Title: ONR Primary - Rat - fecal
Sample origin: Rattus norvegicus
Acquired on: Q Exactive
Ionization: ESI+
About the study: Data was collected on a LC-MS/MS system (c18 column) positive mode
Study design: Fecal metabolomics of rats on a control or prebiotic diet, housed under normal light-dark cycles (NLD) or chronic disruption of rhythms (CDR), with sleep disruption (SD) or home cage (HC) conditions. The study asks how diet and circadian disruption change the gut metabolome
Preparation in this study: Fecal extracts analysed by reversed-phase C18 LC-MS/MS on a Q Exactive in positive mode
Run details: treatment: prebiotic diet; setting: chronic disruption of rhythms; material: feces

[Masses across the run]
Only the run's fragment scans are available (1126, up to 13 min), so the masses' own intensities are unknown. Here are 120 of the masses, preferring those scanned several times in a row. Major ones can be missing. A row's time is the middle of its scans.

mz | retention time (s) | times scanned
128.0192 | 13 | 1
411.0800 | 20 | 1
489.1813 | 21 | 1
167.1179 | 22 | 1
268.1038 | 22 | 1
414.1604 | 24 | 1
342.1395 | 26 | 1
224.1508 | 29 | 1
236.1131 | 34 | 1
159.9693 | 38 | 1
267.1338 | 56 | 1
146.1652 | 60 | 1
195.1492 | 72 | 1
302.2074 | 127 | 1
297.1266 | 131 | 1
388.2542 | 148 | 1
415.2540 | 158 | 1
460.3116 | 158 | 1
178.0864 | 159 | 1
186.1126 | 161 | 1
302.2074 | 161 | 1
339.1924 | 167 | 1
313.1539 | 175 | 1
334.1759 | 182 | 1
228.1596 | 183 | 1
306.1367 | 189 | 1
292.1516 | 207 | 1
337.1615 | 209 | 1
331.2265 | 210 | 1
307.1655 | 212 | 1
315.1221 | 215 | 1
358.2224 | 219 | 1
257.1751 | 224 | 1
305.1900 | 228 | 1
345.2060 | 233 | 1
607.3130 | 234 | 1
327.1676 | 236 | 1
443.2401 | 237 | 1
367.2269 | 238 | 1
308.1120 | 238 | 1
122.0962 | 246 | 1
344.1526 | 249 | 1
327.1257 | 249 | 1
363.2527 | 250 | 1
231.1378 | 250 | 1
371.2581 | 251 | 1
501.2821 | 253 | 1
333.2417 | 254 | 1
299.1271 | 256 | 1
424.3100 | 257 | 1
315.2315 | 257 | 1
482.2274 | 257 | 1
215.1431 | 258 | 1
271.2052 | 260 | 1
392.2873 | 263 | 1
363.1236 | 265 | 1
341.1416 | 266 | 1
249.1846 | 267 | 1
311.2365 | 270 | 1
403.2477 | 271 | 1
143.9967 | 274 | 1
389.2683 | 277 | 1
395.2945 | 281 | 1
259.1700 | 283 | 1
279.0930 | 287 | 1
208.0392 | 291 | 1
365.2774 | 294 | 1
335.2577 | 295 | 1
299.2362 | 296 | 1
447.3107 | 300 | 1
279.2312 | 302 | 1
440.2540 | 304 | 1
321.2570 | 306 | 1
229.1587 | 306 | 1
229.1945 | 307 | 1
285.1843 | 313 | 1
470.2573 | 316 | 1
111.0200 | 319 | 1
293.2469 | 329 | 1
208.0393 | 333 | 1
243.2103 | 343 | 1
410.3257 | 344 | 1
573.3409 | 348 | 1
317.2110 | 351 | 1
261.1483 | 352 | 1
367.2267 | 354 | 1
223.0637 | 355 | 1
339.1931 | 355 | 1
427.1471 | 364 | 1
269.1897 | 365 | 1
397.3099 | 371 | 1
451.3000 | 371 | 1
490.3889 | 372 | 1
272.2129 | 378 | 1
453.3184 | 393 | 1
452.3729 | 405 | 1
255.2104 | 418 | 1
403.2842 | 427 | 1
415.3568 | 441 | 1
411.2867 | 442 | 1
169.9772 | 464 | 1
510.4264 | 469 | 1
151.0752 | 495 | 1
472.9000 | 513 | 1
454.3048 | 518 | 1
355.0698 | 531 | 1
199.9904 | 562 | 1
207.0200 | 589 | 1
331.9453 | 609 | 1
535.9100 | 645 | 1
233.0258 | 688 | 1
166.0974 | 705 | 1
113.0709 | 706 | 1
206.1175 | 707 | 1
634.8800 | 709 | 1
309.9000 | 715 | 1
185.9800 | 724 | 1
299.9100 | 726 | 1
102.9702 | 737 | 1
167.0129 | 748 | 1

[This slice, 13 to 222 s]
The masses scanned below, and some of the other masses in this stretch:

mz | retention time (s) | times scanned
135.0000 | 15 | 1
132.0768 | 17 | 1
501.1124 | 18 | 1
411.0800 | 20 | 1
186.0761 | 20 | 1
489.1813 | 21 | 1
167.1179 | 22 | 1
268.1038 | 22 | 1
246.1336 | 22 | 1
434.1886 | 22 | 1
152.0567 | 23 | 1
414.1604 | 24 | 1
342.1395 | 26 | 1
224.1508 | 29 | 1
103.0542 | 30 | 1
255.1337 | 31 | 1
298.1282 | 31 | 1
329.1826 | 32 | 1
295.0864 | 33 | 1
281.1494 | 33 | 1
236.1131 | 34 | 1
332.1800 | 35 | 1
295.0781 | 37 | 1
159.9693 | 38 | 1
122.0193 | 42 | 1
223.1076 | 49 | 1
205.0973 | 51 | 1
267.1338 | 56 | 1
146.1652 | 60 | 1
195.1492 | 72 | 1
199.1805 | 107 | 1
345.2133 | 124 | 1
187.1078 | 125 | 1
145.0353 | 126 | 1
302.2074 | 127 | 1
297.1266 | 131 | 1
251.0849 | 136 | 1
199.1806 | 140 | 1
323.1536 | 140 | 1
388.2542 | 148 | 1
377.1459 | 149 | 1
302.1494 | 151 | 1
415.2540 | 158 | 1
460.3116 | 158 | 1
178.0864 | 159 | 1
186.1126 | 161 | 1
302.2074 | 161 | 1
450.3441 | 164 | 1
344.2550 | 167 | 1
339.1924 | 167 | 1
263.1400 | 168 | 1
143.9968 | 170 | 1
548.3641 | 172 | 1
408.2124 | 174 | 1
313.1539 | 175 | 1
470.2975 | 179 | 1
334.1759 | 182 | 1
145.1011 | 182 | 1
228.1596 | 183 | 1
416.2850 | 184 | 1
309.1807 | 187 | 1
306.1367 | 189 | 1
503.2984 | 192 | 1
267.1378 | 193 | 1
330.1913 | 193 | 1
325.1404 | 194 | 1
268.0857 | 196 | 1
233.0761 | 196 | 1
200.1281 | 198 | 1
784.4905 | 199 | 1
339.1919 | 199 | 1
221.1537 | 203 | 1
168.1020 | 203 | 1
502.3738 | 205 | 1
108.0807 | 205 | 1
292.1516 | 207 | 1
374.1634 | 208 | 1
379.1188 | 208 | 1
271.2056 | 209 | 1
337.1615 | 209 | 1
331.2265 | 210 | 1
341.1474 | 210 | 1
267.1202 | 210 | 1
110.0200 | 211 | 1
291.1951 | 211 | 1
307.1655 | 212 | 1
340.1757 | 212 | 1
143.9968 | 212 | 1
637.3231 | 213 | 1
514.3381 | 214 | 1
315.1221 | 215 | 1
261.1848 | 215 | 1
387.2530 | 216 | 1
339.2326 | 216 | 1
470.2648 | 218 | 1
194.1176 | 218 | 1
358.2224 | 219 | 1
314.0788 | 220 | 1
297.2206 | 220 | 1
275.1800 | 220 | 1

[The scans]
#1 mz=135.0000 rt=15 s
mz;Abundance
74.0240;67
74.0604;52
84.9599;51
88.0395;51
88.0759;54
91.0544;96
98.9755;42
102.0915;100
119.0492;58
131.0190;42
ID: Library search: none. Formula: undetermined. By mass alone: 74.0240 C2H4NO2+.

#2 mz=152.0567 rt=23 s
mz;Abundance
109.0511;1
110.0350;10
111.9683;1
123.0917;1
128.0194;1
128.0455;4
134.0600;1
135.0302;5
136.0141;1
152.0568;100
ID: Ion formula C5H6N5O+; adduct and structure open. Estimated probability 1.00.
Peak assignments: 109.0511: C4H5N4+ loss of HNCO; 110.0350: C4H4N3O+ loss of CH2N2; 135.0302: C5H3N4O+ loss of NH3; 152.0568: precursor

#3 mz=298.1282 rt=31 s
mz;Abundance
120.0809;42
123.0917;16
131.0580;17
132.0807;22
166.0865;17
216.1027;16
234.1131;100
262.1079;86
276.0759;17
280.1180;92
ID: Ion C14H20NO6+, likely [M+H]+ of C14H19NO6; structure open. Estimated probability 0.96. Likely class: Carboxylic acids and derivatives.
Candidates for C14H19NO6 [M+H]+, with the chance of each: O=C(O)C(Cc1ccccc1)NCC1(O)OCC(O)C1O, p=24%; O=C(O)C(Cc1ccccc1)NCC(=O)C(O)C(O)CO, p=19%; not listed, p=57%
Peak assignments: 120.0809: C8H10N+; 132.0807: C9H10N+; 166.0865: C9H12NO2+; 216.1027: C13H14NO2+; 234.1131: C13H16NO3+ loss of CH2O2 + H2O; 262.1079: C14H16NO4+ loss of 2 H2O; 280.1180: C14H18NO5+ loss of H2O

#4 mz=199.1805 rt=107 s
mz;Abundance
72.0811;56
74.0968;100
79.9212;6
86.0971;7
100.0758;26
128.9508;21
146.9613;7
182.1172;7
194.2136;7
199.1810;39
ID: Ion C11H23N2O+, likely [M+H]+ of C11H22N2O; structure open. Estimated probability 0.93.
Candidates for C11H22N2O [M+H]+, with the chance of each: 3-cyclohexyl-1,1-diethylurea, CCN(CC)C(=O)NC1CCCCC1, p=17%; not listed, p=83%
Peak assignments: 72.0811: C4H10N+; 74.0968: C4H12N+; 86.0971: C5H12N+; 100.0758: C5H10NO+ loss of C6H13N; 199.1810: precursor

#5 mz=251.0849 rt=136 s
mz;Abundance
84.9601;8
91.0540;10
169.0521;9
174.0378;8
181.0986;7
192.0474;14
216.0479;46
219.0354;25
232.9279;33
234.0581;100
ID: Ion formula C12H15N2O2S+; adduct and structure open. Estimated probability 1.00.
Candidates for C12H14N2O2S [M+H]+, with the chance of each: 2-amino-3-(5-methylsulfanyl-1H-indol-3-yl)propanoic acid, CSc1ccc2[nH]cc(CC(N)C(=O)O)c2c1, p=12%; not listed, p=88%
Peak assignments: 91.0540: C7H7+; 174.0378: C10H8NS+ loss of C2H7NO2; 192.0474: C10H10NOS+ loss of C2H5NO; 216.0479: C12H10NOS+ loss of H2O + NH3; 219.0354: C11H9NO2S+•; 234.0581: C12H12NO2S+ loss of NH3

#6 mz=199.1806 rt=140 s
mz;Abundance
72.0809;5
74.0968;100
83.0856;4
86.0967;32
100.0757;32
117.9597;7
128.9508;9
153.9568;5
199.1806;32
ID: Ion C11H23N2O+, likely [M+H]+ of C11H22N2O; structure open. Estimated probability 0.92.
Candidates for C11H22N2O [M+H]+, with the chance of each: 3-cyclohexyl-1,1-diethylurea, CCN(CC)C(=O)NC1CCCCC1, p=20%; not listed, p=80%
Peak assignments: 72.0809: C4H10N+; 74.0968: C4H12N+; 83.0856: C6H11+; 86.0967: C5H12N+; 100.0757: C5H10NO+ loss of C6H13N; 199.1806: precursor

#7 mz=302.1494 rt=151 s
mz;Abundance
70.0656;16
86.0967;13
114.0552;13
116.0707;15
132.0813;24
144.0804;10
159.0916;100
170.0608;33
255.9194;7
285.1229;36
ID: [M+H]+ of C16H19N3O3: trp-pro, NC(Cc1c[nH]c2ccccc12)C(=O)N1CCCC1C(=O)O, or an isomer much like it. Estimated probability 0.90.
Peak assignments: 70.0656: C4H8N+; 86.0967: C5H12N+; 114.0552: C5H8NO2+; 116.0707: C5H10NO2+; 132.0813: C9H10N+; 144.0804: C10H10N+; 159.0916: C10H11N2+; 170.0608: C11H8NO+; 285.1229: C16H17N2O3+ loss of NH3

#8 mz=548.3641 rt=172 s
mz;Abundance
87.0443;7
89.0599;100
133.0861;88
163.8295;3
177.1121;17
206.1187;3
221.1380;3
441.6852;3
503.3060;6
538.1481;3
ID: Ion C24H54NO12+, likely [M+NH4]+ of C24H50O12; structure open. Estimated probability 0.92. Likely class: Organooxygen compounds.
Candidates for C24H50O12 [M+NH4]+, with the chance of each: CCOCCOCCOCCOCCOCCOCCOCCOCCOCCOCCOCCO (in silico), p=13%; not listed, p=87%
Peak assignments: 87.0443: C4H7O2+; 89.0599: C4H9O2+; 133.0861: C6H13O3+; 177.1121: C8H17O4+; 503.3060: C22H47O12+ loss of C2H7N

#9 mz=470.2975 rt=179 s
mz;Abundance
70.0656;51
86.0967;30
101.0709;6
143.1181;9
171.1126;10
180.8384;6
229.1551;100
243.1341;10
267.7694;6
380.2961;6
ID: Ion C22H40N5O6+, likely [M+H]+ of C22H39N5O6; structure open. Estimated probability 0.96. Likely class: Polypeptides.
Peak assignments: 70.0656: C4H8N+; 86.0967: C5H12N+; 101.0709: C4H9N2O+; 143.1181: C7H15N2O+; 171.1126: C8H15N2O2+; 229.1551: C11H21N2O3+; 243.1341: C11H19N2O4+

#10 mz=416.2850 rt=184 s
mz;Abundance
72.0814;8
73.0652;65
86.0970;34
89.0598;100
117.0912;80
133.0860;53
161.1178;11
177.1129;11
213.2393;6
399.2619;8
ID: Ion formula C18H42NO9+; adduct and structure open. Estimated probability 1.00.
Peak assignments: 73.0652: C4H9O+; 89.0598: C4H9O2+; 117.0912: C6H13O2+; 133.0860: C6H13O3+; 161.1178: C8H17O3+; 177.1129: C8H17O4+

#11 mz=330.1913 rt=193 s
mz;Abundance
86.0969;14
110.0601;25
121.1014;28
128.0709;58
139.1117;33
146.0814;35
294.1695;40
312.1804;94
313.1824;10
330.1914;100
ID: Ion formula probably C16H28NO6+. Another ion of the same compound would help confirm this. Estimated probability 0.59.
Peak assignments: 86.0969: C5H12N+; 110.0601: C6H8NO+; 121.1014: C9H13+; 128.0709: C6H10NO2+; 139.1117: C9H15O+; 146.0814: C6H12NO3+; 294.1695: C16H24NO4+ loss of 2 H2O; 312.1804: C16H26NO5+ loss of H2O; 330.1914: precursor

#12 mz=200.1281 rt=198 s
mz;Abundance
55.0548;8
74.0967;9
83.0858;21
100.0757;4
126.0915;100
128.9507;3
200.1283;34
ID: Ion C10H18NO3+, likely [M+H]+ of C10H17NO3; structure open. Estimated probability 0.96.
Peak assignments: 55.0548: C4H7+; 74.0967: C4H12N+; 83.0858: C6H11+; 126.0915: C7H12NO+ loss of C3H6O2; 200.1283: precursor

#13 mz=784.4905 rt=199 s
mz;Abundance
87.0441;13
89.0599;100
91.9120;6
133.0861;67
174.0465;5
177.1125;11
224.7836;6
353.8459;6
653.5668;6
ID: [M+NH4]+ of C34H70O18, probably HO-PEG17-OH, OCCOCCOCCOCCOCCOCCOCCOCCOCCOCCOCCOCCOCCOCCOCCOCCOCCO. Estimated probability 0.86.
Candidates for C34H70O18 [M+NH4]+, with the chance of each: HO-PEG17-OH, OCCOCCOCCOCCOCCOCCOCCOCCOCCOCCOCCOCCOCCOCCOCCOCCOCCO, p=86%; not listed, p=14%
Peak assignments: 87.0441: C4H7O2+; 89.0599: C4H9O2+ from *CCOCCO; 133.0861: C6H13O3+ from *CCOCCOCCO; 177.1125: C8H17O4+ from *CCOCCOCCOCCO

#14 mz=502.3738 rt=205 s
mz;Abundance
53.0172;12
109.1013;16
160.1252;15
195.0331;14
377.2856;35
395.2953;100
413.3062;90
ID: Ion C27H52NO7+, likely [M+NH4]+ of C27H48O7; structure open.

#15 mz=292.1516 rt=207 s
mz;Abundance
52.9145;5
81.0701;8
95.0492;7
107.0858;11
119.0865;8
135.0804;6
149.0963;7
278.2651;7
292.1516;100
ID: Ion formula C14H23NNaO4+; adduct and structure open. Another ion of the same compound would help confirm this. Estimated probability 0.93.
Peak assignments: 81.0701: C6H9+; 95.0492: C6H7O+; 107.0858: C8H11+; 119.0865: C9H11+; 135.0804: C9H11O+; 149.0963: C10H13O+; 292.1516: precursor

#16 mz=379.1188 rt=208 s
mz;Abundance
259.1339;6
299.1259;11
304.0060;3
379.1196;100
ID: Ion C17H24NaO6S+, likely [M+Na]+ of C17H24O6S; structure open. Another ion of the same compound would help confirm this. Estimated probability 0.91.
Peak assignments: 299.1259: C16H20NaO4+ loss of CH4O2S; 379.1196: precursor

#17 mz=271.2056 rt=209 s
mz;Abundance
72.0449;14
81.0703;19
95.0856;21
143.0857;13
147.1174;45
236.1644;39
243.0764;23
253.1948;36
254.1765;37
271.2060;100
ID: Ion formula probably C19H27O+. Estimated probability 0.76.
Candidates, with the chance of each: C=C1CCC2(C)CCC3C4CCC(=O)CC4=CCC3C12 as [M+H]+, p=10%; CC12CCC3C(C=CC45CC4CCC35C)C1CCC2=O as [M+H]+, p=8%; androstanedione, CC12CCC3C(CCC4CC(=O)CCC43C)C1CCC2=O as [M+H-H2O]+, p=3%; not listed, p=79%
Peak assignments: 81.0703: C6H9+; 95.0856: C7H11+; 143.0857: C11H11+; 147.1174: C11H15+; 253.1948: C19H25+ loss of H2O; 271.2060: precursor

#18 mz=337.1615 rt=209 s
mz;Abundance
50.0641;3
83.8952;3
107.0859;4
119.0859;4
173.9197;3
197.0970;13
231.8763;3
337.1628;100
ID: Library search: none. Candidate ion formulas, none certain: C22H25OS+, score 0.09. By mass alone: 119.0859 C9H11+, 107.0859 C8H11+.

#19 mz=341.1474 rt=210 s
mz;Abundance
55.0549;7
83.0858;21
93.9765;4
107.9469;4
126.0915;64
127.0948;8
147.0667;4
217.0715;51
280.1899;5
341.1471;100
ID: Ion formula probably C17H22N2NaO4+. A better scan would help confirm this. Estimated probability 0.77.
Peak assignments: 55.0549: C4H7+; 83.0858: C6H11+; 126.0915: C7H12NO+; 217.0715: C10H12NNaO3+•; 341.1471: precursor

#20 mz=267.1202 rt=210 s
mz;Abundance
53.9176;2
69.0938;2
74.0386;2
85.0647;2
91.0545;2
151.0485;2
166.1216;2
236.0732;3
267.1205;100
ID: Ion formula probably C12H20NaO5+. Another ion of the same compound would help confirm this.

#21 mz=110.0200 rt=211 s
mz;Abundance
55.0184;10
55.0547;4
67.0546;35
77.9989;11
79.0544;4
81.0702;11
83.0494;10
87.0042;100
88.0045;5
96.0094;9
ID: Reads as inorganic or metal-containing ion. A better scan would help confirm this. Estimated probability 0.90.

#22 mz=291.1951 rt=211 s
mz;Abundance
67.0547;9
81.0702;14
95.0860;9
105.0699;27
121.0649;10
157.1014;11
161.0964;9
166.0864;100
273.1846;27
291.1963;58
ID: Ion formula C18H27O3+; adduct and structure open.

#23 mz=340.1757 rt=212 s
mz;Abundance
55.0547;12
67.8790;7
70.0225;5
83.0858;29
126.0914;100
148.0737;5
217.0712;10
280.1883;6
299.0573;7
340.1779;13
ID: Ion formula probably C17H26NO6+. Estimated probability 0.86.
Peak assignments: 55.0547: C4H7+; 83.0858: C6H11+; 126.0914: C7H12NO+; 217.0712: C9H13O6+; 340.1779: precursor

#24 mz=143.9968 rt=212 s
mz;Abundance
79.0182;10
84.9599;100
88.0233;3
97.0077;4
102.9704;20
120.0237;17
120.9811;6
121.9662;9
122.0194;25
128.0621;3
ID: Reads as inorganic or metal-containing ion. A better scan would help confirm this. Estimated probability 0.78.

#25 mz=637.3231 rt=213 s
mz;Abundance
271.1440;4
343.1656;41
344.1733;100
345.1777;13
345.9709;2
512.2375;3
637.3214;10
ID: Ion C34H45N4O8+, likely [2M+H]+ of C17H22N2O4; structure open. Another ion of the same compound would help confirm this. Estimated probability 0.83.
Peak assignments: 343.1656: C19H23N2O4+; 344.1733: C19H24N2O4+•; 637.3214: precursor

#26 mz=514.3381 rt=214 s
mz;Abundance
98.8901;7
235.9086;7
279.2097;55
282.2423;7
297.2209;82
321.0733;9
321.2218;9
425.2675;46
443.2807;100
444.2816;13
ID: Ion C27H48NO8+, likely [M+NH4]+ of C27H44O8; structure open.

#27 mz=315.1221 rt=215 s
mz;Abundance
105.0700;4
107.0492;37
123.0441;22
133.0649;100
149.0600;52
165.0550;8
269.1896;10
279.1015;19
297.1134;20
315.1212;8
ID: Ion C18H19O5+, likely [M+H]+ of C18H18O5; structure open. Estimated probability 0.95.
Candidates for C18H18O5 [M+H]+, with the chance of each: 5-Hydroxyenterolactone, O=C1OCC(Cc2cccc(O)c2)C1Cc1cc(O)cc(O)c1, p=26%; 4'-Hydroxyenterolactone, O=C1OCC(Cc2ccc(O)c(O)c2)C1Cc1cccc(O)c1, p=10%; 4-Hydroxyenterolactone, O=C1OCC(Cc2cccc(O)c2)C1Cc1ccc(O)c(O)c1, p=8%; 6'-Hydroxyenterolactone, O=C1OCC(Cc2cc(O)ccc2O)C1Cc1cccc(O)c1, p=4%; 6-Hydroxyenterolactone, O=C1OCC(Cc2cccc(O)c2)C1Cc1cc(O)ccc1O, p=4%; not listed, p=48%
Peak assignments: 105.0700: C8H9+; 107.0492: C7H7O+; 123.0441: C7H7O2+; 133.0649: C9H9O+; 149.0600: C9H9O2+; 165.0550: C9H9O3+; 279.1015: C18H15O3+ loss of 2 H2O; 297.1134: C18H17O4+ loss of H2O; 315.1212: precursor

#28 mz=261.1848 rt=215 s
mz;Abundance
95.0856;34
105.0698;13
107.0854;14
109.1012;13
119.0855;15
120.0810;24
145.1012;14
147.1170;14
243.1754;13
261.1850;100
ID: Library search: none. Formula: undetermined. Precursor loses H2O to 243.1754. By mass alone: 147.1170 C11H15+, 145.1012 C11H13+, 119.0855 C9H11+, 109.1012 C8H13+, 107.0854 C8H11+, 105.0698 C8H9+, 95.0856 C7H11+.

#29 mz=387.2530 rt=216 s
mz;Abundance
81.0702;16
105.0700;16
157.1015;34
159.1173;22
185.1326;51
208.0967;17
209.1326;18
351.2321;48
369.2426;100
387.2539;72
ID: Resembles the [M+H-H2O]+ spectrum of Gitoxigenin (CC12CCC(O)CC1CCC1C2CCC2(C)C(C3=CC(=O)OC3)C(O)CC12O, m/z 373.2373); the precursor differs by +CH2. Ion formula C24H35O4+. Treat the relationship as a lead only.
Peak assignments: 81.0702: C6H9+; 105.0700: C8H9+; 157.1015: C12H13+; 159.1173: C12H15+; 185.1326: C14H17+; 209.1326: C16H17+; 351.2321: C24H31O2+ loss of 2 H2O; 369.2426: C24H33O3+ loss of H2O; 387.2539: precursor

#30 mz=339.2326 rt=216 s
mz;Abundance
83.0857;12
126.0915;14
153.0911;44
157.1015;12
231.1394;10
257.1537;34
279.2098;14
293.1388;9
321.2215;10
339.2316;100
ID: Ion formula probably C23H31O2+. A better scan would help confirm this. Estimated probability 0.81.
Candidates, with the chance of each: Rostafuroxin, CC12CCC(O)CC1CCC1C2CCC2(C)C(O)(c3ccoc3)CCC12O as [M+H-2H2O]+, p=8%; C=C1C=C2CCC3C(=CCC4(C)C3CCC43CCC(=O)O3)C2(C)CC1 as [M+H]+, p=7%; C=C1C=C2CC(C)C3C(=CCC4C3CCC43CCC(=O)O3)C2(C)CC1 as [M+H]+, p=6%; CC(=CC1(C)C(c2ccccc2)C=C(C)C2C(C)CC(C)C21)C(=O)O as [M+H]+, p=3%; not listed, p=76%
Peak assignments: 83.0857: C6H11+; 153.0911: C9H13O2+; 157.1015: C12H13+; 257.1537: C17H21O2+ loss of C6H10; 279.2098: C21H27+ loss of C2H4O2; 321.2215: C23H29O+ loss of H2O; 339.2316: precursor

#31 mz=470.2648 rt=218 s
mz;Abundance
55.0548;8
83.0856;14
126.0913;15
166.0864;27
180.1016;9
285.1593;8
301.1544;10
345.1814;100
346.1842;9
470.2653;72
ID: Ion formula probably C26H36N3O5+. Possibly formed in the source. Estimated probability 0.90.
Peak assignments: 55.0548: C4H7+; 83.0856: C6H11+; 126.0913: C7H12NO+; 166.0864: C9H12NO2+; 180.1016: C10H14NO2+; 285.1593: C17H21N2O2+; 301.1544: C17H21N2O3+; 345.1814: C19H25N2O4+; 470.2653: precursor

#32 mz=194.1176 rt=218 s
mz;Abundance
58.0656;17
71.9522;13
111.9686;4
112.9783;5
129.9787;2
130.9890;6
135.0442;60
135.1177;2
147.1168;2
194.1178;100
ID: Ion C11H16NO2+, likely [M]+ of C11H16NO2; structure open. Estimated probability 0.80.
Candidates for C11H16NO2 [M]+, with the chance of each: (4-carboxyphenyl)methyl-trimethylazanium, C[N+](C)(C)Cc1ccc(C(=O)O)cc1, p=48%; (3-carboxyphenyl)methyl-trimethylazanium, C[N+](C)(C)Cc1cccc(C(=O)O)c1, p=3%; not listed, p=49%
Peak assignments: 58.0656: C3H8N+; 135.0442: C8H7O2+ loss of C3H9N; 194.1178: precursor

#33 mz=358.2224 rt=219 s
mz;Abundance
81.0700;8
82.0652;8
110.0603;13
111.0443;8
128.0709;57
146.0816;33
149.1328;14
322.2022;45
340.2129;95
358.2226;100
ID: Ion formula probably C18H32NO6+. Another ion of the same compound would help confirm this. Estimated probability 0.76.
Peak assignments: 81.0700: C6H9+; 82.0652: C5H8N+; 110.0603: C6H8NO+; 111.0443: C6H7O2+; 128.0709: C6H10NO2+; 146.0816: C6H12NO3+; 149.1328: C11H17+; 322.2022: C18H28NO4+ loss of 2 H2O; 340.2129: C18H30NO5+ loss of H2O; 358.2226: precursor

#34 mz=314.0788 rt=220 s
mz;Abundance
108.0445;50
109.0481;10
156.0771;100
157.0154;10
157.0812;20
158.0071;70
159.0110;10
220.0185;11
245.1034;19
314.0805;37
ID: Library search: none. Formula: undetermined. By mass alone: 156.0771 C6H10N3O2+, 108.0445 C6H6NO+.

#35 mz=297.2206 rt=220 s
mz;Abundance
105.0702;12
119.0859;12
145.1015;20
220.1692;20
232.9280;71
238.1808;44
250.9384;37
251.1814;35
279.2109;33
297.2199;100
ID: Ion formula C21H29O+; adduct and structure open. A better scan would help confirm this.

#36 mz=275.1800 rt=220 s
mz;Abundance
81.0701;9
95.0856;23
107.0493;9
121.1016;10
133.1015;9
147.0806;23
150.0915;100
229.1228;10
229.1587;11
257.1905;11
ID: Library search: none. Formula: undetermined. By mass alone: 95.0856 C7H11+, 81.0701 C6H9+.

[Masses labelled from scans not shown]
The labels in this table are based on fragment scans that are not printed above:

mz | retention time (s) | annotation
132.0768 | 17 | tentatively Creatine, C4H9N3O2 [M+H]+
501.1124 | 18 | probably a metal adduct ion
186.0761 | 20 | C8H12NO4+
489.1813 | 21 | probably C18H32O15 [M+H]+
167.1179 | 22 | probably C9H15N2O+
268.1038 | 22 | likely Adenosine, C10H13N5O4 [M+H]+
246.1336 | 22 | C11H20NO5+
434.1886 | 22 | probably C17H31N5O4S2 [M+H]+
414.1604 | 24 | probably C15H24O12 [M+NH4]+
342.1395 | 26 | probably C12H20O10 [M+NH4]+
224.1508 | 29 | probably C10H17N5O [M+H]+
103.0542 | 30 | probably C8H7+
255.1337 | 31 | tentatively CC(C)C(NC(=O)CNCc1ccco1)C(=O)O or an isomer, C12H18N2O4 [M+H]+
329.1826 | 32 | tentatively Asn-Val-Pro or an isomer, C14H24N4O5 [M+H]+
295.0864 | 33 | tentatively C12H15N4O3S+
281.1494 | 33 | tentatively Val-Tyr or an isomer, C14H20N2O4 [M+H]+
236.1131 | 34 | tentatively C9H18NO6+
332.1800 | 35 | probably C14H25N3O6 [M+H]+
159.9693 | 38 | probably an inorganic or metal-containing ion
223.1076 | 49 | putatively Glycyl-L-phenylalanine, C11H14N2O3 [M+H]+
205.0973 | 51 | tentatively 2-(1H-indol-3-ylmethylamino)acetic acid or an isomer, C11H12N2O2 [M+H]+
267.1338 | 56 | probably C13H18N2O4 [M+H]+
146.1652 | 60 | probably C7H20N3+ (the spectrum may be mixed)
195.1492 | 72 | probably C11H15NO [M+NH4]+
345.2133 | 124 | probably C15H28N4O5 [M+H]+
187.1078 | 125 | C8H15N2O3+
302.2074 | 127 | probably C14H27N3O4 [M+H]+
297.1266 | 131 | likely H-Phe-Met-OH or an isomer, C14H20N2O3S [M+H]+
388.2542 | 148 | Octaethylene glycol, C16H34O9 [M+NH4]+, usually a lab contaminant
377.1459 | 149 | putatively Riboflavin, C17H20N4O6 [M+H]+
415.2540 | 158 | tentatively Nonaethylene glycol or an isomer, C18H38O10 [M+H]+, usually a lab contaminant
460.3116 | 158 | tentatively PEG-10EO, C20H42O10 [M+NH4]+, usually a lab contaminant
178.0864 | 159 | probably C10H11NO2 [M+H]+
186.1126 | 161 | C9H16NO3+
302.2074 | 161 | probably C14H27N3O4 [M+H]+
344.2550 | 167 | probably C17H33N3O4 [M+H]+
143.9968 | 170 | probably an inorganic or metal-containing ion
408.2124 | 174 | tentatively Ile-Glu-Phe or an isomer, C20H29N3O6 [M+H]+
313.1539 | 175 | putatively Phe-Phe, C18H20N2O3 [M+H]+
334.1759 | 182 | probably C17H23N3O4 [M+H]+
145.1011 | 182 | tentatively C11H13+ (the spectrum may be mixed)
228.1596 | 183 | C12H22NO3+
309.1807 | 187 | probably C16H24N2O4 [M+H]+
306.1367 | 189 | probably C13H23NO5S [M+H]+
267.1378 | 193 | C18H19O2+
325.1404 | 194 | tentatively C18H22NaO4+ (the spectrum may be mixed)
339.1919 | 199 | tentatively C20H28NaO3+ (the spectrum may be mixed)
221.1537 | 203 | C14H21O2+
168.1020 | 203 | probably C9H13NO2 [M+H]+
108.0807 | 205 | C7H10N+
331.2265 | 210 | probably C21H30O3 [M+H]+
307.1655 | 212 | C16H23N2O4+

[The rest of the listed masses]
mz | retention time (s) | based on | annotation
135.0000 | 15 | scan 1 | no label
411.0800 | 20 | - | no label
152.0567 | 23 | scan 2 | C5H6N5O+
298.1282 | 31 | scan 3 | probably C14H19NO6 [M+H]+
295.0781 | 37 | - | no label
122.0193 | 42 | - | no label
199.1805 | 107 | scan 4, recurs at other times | probably C11H22N2O [M+H]+ (perhaps background, or a peak's tail)
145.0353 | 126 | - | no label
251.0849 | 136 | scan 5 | C12H15N2O2S+
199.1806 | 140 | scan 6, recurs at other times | probably C11H22N2O [M+H]+ (perhaps background, or a peak's tail)
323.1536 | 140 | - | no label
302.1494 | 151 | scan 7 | trp-pro or an isomer, C16H19N3O3 [M+H]+
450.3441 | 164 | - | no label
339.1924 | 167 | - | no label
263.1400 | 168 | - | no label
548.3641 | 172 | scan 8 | probably C24H50O12 [M+NH4]+, in a PEG-type series, so probably a contaminant
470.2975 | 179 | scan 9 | probably C22H39N5O6 [M+H]+
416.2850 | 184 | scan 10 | C18H42NO9+, in a PEG-type series, so probably a contaminant
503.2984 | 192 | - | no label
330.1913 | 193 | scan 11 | tentatively C16H28NO6+
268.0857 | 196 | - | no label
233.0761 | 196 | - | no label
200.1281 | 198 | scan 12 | probably C10H17NO3 [M+H]+
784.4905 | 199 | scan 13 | likely HO-PEG17-OH, C34H70O18 [M+NH4]+, usually a lab contaminant
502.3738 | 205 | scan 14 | probably C27H48O7 [M+NH4]+
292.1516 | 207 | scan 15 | probably C14H23NNaO4+
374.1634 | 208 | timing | probably [M+NH4]+ of the molecule that gives 379.1188 (C17H24O6S)
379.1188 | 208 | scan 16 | probably C17H24O6S [M+Na]+
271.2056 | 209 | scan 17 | tentatively C19H27O+
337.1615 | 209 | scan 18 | no label
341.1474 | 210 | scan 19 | tentatively C17H22N2NaO4+
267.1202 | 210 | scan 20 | tentatively C12H20NaO5+
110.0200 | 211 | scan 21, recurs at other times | probably an inorganic or metal-containing ion (perhaps background, or a peak's tail)
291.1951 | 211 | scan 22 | probably C18H27O3+
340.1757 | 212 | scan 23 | tentatively C17H26NO6+
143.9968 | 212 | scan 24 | probably an inorganic or metal-containing ion
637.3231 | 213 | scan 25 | probably C17H22N2O4 [2M+H]+
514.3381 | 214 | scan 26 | probably C27H44O8 [M+NH4]+
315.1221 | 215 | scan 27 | probably C18H18O5 [M+H]+
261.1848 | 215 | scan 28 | no label
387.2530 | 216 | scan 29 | C24H35O4+
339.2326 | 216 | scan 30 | tentatively C23H31O2+
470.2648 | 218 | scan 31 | tentatively C26H36N3O5+
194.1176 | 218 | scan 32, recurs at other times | probably C11H16NO2 [M]+ (perhaps background, or a peak's tail)
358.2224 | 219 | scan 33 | tentatively C18H32NO6+
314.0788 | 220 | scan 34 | no label
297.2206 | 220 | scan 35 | probably C21H29O+
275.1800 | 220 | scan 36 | no label

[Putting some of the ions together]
- At 208 s, 2 masses probably come from one molecule, C17H24O6S: 379.1188 [M+Na]+ and 374.1634 [M+NH4]+.